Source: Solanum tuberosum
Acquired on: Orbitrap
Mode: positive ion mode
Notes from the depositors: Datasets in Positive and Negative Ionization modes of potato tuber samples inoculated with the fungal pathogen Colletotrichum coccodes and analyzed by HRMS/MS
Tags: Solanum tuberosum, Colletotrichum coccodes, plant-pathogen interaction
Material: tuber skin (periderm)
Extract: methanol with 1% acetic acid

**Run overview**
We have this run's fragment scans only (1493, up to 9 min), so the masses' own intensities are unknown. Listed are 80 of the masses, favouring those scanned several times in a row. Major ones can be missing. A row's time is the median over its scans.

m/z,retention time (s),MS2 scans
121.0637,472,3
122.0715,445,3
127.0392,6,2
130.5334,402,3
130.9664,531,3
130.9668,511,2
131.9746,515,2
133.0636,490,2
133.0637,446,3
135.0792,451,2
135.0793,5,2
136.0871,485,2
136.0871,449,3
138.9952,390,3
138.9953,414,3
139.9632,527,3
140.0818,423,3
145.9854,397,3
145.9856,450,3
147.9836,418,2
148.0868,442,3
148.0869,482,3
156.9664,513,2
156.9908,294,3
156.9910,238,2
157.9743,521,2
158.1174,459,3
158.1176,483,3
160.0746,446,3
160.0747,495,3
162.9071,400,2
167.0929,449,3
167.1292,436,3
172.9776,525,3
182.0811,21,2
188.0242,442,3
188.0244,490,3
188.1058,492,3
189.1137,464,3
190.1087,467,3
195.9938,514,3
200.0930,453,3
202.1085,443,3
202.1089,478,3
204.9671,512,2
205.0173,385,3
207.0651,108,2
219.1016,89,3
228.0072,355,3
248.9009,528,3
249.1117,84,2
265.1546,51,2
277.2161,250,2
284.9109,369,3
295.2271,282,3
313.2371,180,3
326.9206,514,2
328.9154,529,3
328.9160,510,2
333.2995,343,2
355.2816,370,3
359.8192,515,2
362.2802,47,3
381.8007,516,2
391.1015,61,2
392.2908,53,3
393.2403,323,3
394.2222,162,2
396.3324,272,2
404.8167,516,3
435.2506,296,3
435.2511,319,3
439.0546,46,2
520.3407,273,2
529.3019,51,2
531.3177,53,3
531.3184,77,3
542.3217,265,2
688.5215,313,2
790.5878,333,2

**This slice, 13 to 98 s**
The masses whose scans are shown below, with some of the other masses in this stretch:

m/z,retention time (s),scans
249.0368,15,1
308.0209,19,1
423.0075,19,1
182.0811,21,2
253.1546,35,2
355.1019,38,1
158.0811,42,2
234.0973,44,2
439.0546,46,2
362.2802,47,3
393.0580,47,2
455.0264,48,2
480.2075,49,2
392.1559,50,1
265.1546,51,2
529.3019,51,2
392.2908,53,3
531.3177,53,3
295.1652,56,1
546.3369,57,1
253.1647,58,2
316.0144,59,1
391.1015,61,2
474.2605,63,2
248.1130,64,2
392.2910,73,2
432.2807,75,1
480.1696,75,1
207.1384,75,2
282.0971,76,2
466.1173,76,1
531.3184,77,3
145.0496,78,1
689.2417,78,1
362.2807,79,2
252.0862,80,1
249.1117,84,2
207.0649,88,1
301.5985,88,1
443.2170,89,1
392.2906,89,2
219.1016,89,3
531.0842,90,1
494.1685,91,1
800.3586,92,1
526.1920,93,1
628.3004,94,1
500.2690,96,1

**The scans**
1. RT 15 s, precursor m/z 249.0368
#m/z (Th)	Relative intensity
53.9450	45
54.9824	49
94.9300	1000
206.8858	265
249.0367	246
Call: Reads as inorganic or metal-containing ion.

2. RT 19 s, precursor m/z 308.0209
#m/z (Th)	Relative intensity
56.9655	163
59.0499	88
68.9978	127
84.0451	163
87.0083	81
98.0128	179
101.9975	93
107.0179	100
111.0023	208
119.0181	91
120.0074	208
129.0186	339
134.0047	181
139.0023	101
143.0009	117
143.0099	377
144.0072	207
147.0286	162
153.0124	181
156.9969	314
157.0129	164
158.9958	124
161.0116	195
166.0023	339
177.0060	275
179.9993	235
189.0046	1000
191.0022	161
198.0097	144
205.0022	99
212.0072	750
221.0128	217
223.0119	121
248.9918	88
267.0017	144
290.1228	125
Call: Probably not a sample metabolite as such: calcium adduct ion, CaC13H11NO4Na+.

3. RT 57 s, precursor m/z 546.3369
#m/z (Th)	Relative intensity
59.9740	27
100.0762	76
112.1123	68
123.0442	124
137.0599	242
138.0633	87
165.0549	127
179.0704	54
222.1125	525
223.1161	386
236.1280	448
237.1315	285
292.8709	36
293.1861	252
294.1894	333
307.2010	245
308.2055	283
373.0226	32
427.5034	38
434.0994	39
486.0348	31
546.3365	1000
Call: Ion C29H45N4O6+, likely [M+H]+ of C29H44N4O6; structure open. What was isolated is the M+1 isotope of that ion.

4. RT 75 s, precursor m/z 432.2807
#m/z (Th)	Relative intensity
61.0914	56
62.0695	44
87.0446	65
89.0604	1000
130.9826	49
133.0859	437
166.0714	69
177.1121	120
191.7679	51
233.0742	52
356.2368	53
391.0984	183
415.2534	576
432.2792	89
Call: Likely Nonaethylene glycol, OCCOCCOCCOCCOCCOCCOCCOCCOCCO (C18H38O10, [M+NH4]+). Class: Organooxygen compounds.
Possible structures for C18H38O10 [M+NH4]+ (probability): Nonaethylene glycol, OCCOCCOCCOCCOCCOCCOCCOCCOCCO 85%; something else 15%
Fragment ions: m/z 432.2792 C18H42NO10+ precursor; m/z 415.2534 C18H39O10+ (NH3 lost); m/z 177.1121 C8H17O4+ from *CCOCCOCCOCCO; m/z 166.0714 C5H12NO5+; m/z 133.0859 C6H13O3+ from *CCOCCOCCO; m/z 89.0604 C4H9O2+ from *CCOCCO; m/z 87.0446 C4H7O2+

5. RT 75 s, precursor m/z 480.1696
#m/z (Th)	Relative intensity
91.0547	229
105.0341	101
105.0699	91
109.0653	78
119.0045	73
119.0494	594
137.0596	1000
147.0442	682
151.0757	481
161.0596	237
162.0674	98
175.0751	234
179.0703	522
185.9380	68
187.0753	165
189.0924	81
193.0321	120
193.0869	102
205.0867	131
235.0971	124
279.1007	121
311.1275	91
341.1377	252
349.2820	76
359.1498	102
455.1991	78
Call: Tentative composition C23H30NO8S+.
Fragment ions: m/z 359.1498 C20H23O6+; m/z 341.1377 C20H21O5+; m/z 311.1275 C19H19O4+; m/z 279.1007 C18H15O3+; m/z 235.0971 C13H15O4+; m/z 205.0867 C12H13O3+; m/z 193.0869 C11H13O3+; m/z 193.0321 C10H9O2S+; m/z 187.0753 C12H11O2+; m/z 179.0703 C10H11O3+; m/z 175.0751 C11H11O2+; m/z 161.0596 C10H9O2+; m/z 151.0757 C9H11O2+; m/z 147.0442 C9H7O2+; m/z 137.0596 C8H9O2+; m/z 119.0494 C8H7O+; m/z 109.0653 C7H9O+; m/z 105.0699 C8H9+; m/z 105.0341 C7H5O+; m/z 91.0547 C7H7+

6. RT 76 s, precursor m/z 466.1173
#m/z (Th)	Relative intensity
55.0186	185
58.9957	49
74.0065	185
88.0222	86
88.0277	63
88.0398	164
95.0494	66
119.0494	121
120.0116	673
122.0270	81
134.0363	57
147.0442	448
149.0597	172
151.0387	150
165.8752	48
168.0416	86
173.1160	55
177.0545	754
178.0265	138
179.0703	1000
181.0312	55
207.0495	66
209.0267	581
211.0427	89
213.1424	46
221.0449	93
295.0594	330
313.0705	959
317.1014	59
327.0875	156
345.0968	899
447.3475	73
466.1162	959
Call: Ranked ion formulas (unconfirmed): C21H24NO9S+ 0.72. If C21H24NO9S+: peaks explained: 345.0968 C18H17O7+, 327.0875 C18H15O6+, 317.1014 C17H17O6+, 313.0705 C17H13O6+, 295.0594 C17H11O5+, 221.0449 C11H9O5+, 211.0427 C10H11O3S+, 209.0267 C10H9O3S+, 207.0495 C7H11O7+, 181.0312 C9H9O2S+, 179.0703 C10H11O3+, 177.0545 C10H9O3+, 151.0387 C8H7O3+, 149.0597 C9H9O2+, 147.0442 C9H7O2+, 119.0494 C8H7O+, 95.0494 C6H7O+, 58.9957 C2H3S+, 55.0186 C3H3O+.

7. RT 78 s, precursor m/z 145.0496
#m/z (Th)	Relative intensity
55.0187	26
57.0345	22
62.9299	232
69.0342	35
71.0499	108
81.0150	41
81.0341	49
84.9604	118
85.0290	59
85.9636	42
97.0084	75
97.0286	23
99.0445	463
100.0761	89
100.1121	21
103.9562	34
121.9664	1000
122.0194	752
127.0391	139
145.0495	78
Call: The ion is C6H9O4+. Much of the strong signal is not assigned to this ion.

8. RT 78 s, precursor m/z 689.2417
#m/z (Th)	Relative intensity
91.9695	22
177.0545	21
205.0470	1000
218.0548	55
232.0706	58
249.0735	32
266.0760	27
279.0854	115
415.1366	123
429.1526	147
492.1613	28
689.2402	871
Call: Ion C32H42NaO15+, likely [M+Na]+ of C32H42O15; structure open.
Possible structures for C32H42O15 [M+Na]+ (probability): COc1cc(C(O)C(CO)Oc2c(OC)cc(C(O)C(CO)Oc3c(OC)cc(C(O)C(O)CO)cc3OC)cc2OC)ccc1O (in silico) 13%; something else 87%
Fragment ions: m/z 689.2402 C32H42NaO15+ precursor; m/z 429.1526 C21H26NaO8+; m/z 415.1366 C20H24NaO8+; m/z 205.0470 C9H10NaO4+

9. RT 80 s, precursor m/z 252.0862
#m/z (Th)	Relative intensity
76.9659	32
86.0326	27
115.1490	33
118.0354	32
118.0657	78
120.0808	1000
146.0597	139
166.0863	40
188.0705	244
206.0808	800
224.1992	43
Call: Likely n-carboxyacetyl-d-phenylalanine, O=C(O)CC(=O)NC(Cc1ccccc1)C(=O)O (C12H13NO5, [M+H]+).
Possible structures for C12H13NO5 [M+H]+ (probability): n-carboxyacetyl-d-phenylalanine, O=C(O)CC(=O)NC(Cc1ccccc1)C(=O)O 75%; something else 25%
Fragment ions: m/z 206.0808 C11H12NO3+ (CH2O2 lost); m/z 188.0705 C11H10NO2+ (CH2O2 + H2O lost); m/z 166.0863 C9H12NO2+ from *NC(Cc1ccccc1)C(=O)O; m/z 146.0597 C9H8NO+; m/z 120.0808 C8H10N+ phenylalanine immonium; m/z 118.0657 C8H8N+

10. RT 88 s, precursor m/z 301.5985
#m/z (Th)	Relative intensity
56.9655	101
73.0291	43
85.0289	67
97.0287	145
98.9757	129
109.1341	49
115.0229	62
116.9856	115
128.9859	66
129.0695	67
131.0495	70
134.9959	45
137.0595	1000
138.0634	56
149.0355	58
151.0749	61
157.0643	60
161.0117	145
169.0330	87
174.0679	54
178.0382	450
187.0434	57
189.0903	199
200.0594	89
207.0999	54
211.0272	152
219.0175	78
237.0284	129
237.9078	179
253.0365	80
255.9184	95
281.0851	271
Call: By mass alone: 97.0287 C5H5O2+, 85.0289 C4H5O2+.

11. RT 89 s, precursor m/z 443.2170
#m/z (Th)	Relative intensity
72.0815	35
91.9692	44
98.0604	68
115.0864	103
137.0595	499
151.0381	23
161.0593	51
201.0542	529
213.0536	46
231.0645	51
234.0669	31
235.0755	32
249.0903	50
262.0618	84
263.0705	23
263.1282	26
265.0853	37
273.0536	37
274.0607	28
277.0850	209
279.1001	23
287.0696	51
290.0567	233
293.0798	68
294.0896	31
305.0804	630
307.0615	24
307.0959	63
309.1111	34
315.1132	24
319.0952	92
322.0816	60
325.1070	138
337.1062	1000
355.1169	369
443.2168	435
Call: Tentative composition C24H31N2O6+.

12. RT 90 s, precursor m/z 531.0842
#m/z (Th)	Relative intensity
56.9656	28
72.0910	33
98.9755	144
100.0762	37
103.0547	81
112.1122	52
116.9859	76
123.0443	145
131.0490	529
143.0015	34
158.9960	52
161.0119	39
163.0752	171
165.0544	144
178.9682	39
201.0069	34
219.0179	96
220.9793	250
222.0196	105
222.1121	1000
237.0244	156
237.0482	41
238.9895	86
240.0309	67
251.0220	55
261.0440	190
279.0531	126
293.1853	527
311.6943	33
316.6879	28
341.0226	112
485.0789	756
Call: Neutral losses: CH2O2 to 485.0789. By mass alone: 123.0443 C7H7O2+, 112.1122 C7H14N+, 103.0547 C8H7+.

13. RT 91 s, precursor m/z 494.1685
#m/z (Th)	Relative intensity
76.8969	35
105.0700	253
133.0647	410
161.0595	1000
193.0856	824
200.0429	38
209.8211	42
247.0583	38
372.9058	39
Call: Ion C20H32NO11S+, likely [M+NH4]+ of C20H28O11S; structure open. This ion alone may not settle the call.
Fragment ions: m/z 193.0856 C11H13O3+; m/z 161.0595 C10H9O2+; m/z 133.0647 C9H9O+; m/z 105.0700 C8H9+

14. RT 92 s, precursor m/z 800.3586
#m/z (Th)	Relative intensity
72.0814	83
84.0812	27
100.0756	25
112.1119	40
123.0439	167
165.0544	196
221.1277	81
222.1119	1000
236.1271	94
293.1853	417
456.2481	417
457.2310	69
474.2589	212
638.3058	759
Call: Ion C40H54N3O14+, likely [M+H]+ of C40H53N3O14; structure open. Class: Phenols.
Fragment ions: m/z 474.2589 C25H36N3O6+; m/z 293.1853 C16H25N2O3+; m/z 222.1119 C12H16NO3+; m/z 221.1277 C12H17N2O2+; m/z 165.0544 C9H9O3+; m/z 123.0439 C7H7O2+; m/z 72.0814 C4H10N+

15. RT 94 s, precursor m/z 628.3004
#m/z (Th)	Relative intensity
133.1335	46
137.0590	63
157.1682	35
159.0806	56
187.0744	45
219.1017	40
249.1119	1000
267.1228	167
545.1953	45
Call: Ion C30H46NO13+, likely [M+NH4]+ of C30H42O13; structure open.
Fragment ions: m/z 267.1228 C14H19O5+; m/z 249.1119 C14H17O4+; m/z 219.1017 C13H15O3+; m/z 159.0806 C11H11O+; m/z 137.0590 C8H9O2+

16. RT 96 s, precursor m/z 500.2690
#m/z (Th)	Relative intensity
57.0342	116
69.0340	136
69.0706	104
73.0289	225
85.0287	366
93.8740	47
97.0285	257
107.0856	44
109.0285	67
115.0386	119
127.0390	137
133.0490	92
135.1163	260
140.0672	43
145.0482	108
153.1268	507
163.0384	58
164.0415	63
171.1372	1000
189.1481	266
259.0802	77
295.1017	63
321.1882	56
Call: Ion C21H42NO12+, likely [M+NH4]+ of C21H38O12; structure open.
Fragment ions: m/z 295.1017 C11H19O9+; m/z 189.1481 C10H21O3+; m/z 163.0384 C9H7O3+; m/z 153.1268 C10H17O+; m/z 135.1163 C10H15+; m/z 133.0490 C5H9O4+; m/z 127.0390 C6H7O3+; m/z 115.0386 C5H7O3+; m/z 109.0285 C6H5O2+; m/z 107.0856 C8H11+; m/z 97.0285 C5H5O2+; m/z 85.0287 C4H5O2+; m/z 73.0289 C3H5O2+; m/z 69.0706 C5H9+; m/z 69.0340 C4H5O+; m/z 57.0342 C3H5O+

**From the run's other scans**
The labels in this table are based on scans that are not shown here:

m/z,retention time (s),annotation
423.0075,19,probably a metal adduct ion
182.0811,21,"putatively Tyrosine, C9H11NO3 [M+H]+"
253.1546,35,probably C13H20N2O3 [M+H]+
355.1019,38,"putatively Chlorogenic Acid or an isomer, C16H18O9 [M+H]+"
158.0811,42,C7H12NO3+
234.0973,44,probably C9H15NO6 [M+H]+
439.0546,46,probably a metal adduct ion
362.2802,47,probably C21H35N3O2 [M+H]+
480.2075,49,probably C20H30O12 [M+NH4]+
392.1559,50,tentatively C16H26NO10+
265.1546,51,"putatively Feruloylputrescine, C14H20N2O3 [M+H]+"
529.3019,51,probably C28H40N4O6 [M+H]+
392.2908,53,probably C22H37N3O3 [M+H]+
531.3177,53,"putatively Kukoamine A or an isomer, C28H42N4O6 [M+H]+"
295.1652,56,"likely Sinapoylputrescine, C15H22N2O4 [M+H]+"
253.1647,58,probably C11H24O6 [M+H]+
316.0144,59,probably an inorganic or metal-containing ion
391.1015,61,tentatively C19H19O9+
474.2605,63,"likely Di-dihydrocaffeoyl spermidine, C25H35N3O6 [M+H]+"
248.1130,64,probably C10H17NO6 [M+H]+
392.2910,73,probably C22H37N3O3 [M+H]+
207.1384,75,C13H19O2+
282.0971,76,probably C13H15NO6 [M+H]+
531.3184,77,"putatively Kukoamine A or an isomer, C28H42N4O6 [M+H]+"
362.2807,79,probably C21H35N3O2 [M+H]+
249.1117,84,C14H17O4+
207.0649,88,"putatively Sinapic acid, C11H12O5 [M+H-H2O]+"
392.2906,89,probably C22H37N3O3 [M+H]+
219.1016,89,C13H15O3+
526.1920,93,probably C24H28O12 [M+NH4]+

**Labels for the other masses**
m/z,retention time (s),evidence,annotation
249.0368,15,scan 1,probably an inorganic or metal-containing ion
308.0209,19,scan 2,probably a calcium adduct ion
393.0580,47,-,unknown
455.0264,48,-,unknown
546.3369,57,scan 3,perhaps an isotope peak of C29H45N4O6+
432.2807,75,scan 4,"likely Nonaethylene glycol, C18H38O10 [M+NH4]+, usually a lab contaminant"
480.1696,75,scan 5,tentatively C23H30NO8S+
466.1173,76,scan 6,unknown
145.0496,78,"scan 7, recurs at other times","probably C6H9O4+ (the spectrum may be mixed) (perhaps background, or a peak's tail)"
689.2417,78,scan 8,probably C32H42O15 [M+Na]+
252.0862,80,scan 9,"likely n-carboxyacetyl-d-phenylalanine, C12H13NO5 [M+H]+"
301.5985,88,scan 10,unknown
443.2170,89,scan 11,tentatively C24H31N2O6+
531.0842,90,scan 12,unknown
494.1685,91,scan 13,probably C20H28O11S [M+NH4]+
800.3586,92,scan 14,probably C40H53N3O14 [M+H]+
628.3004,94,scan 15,probably C30H42O13 [M+NH4]+
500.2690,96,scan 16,probably C21H38O12 [M+NH4]+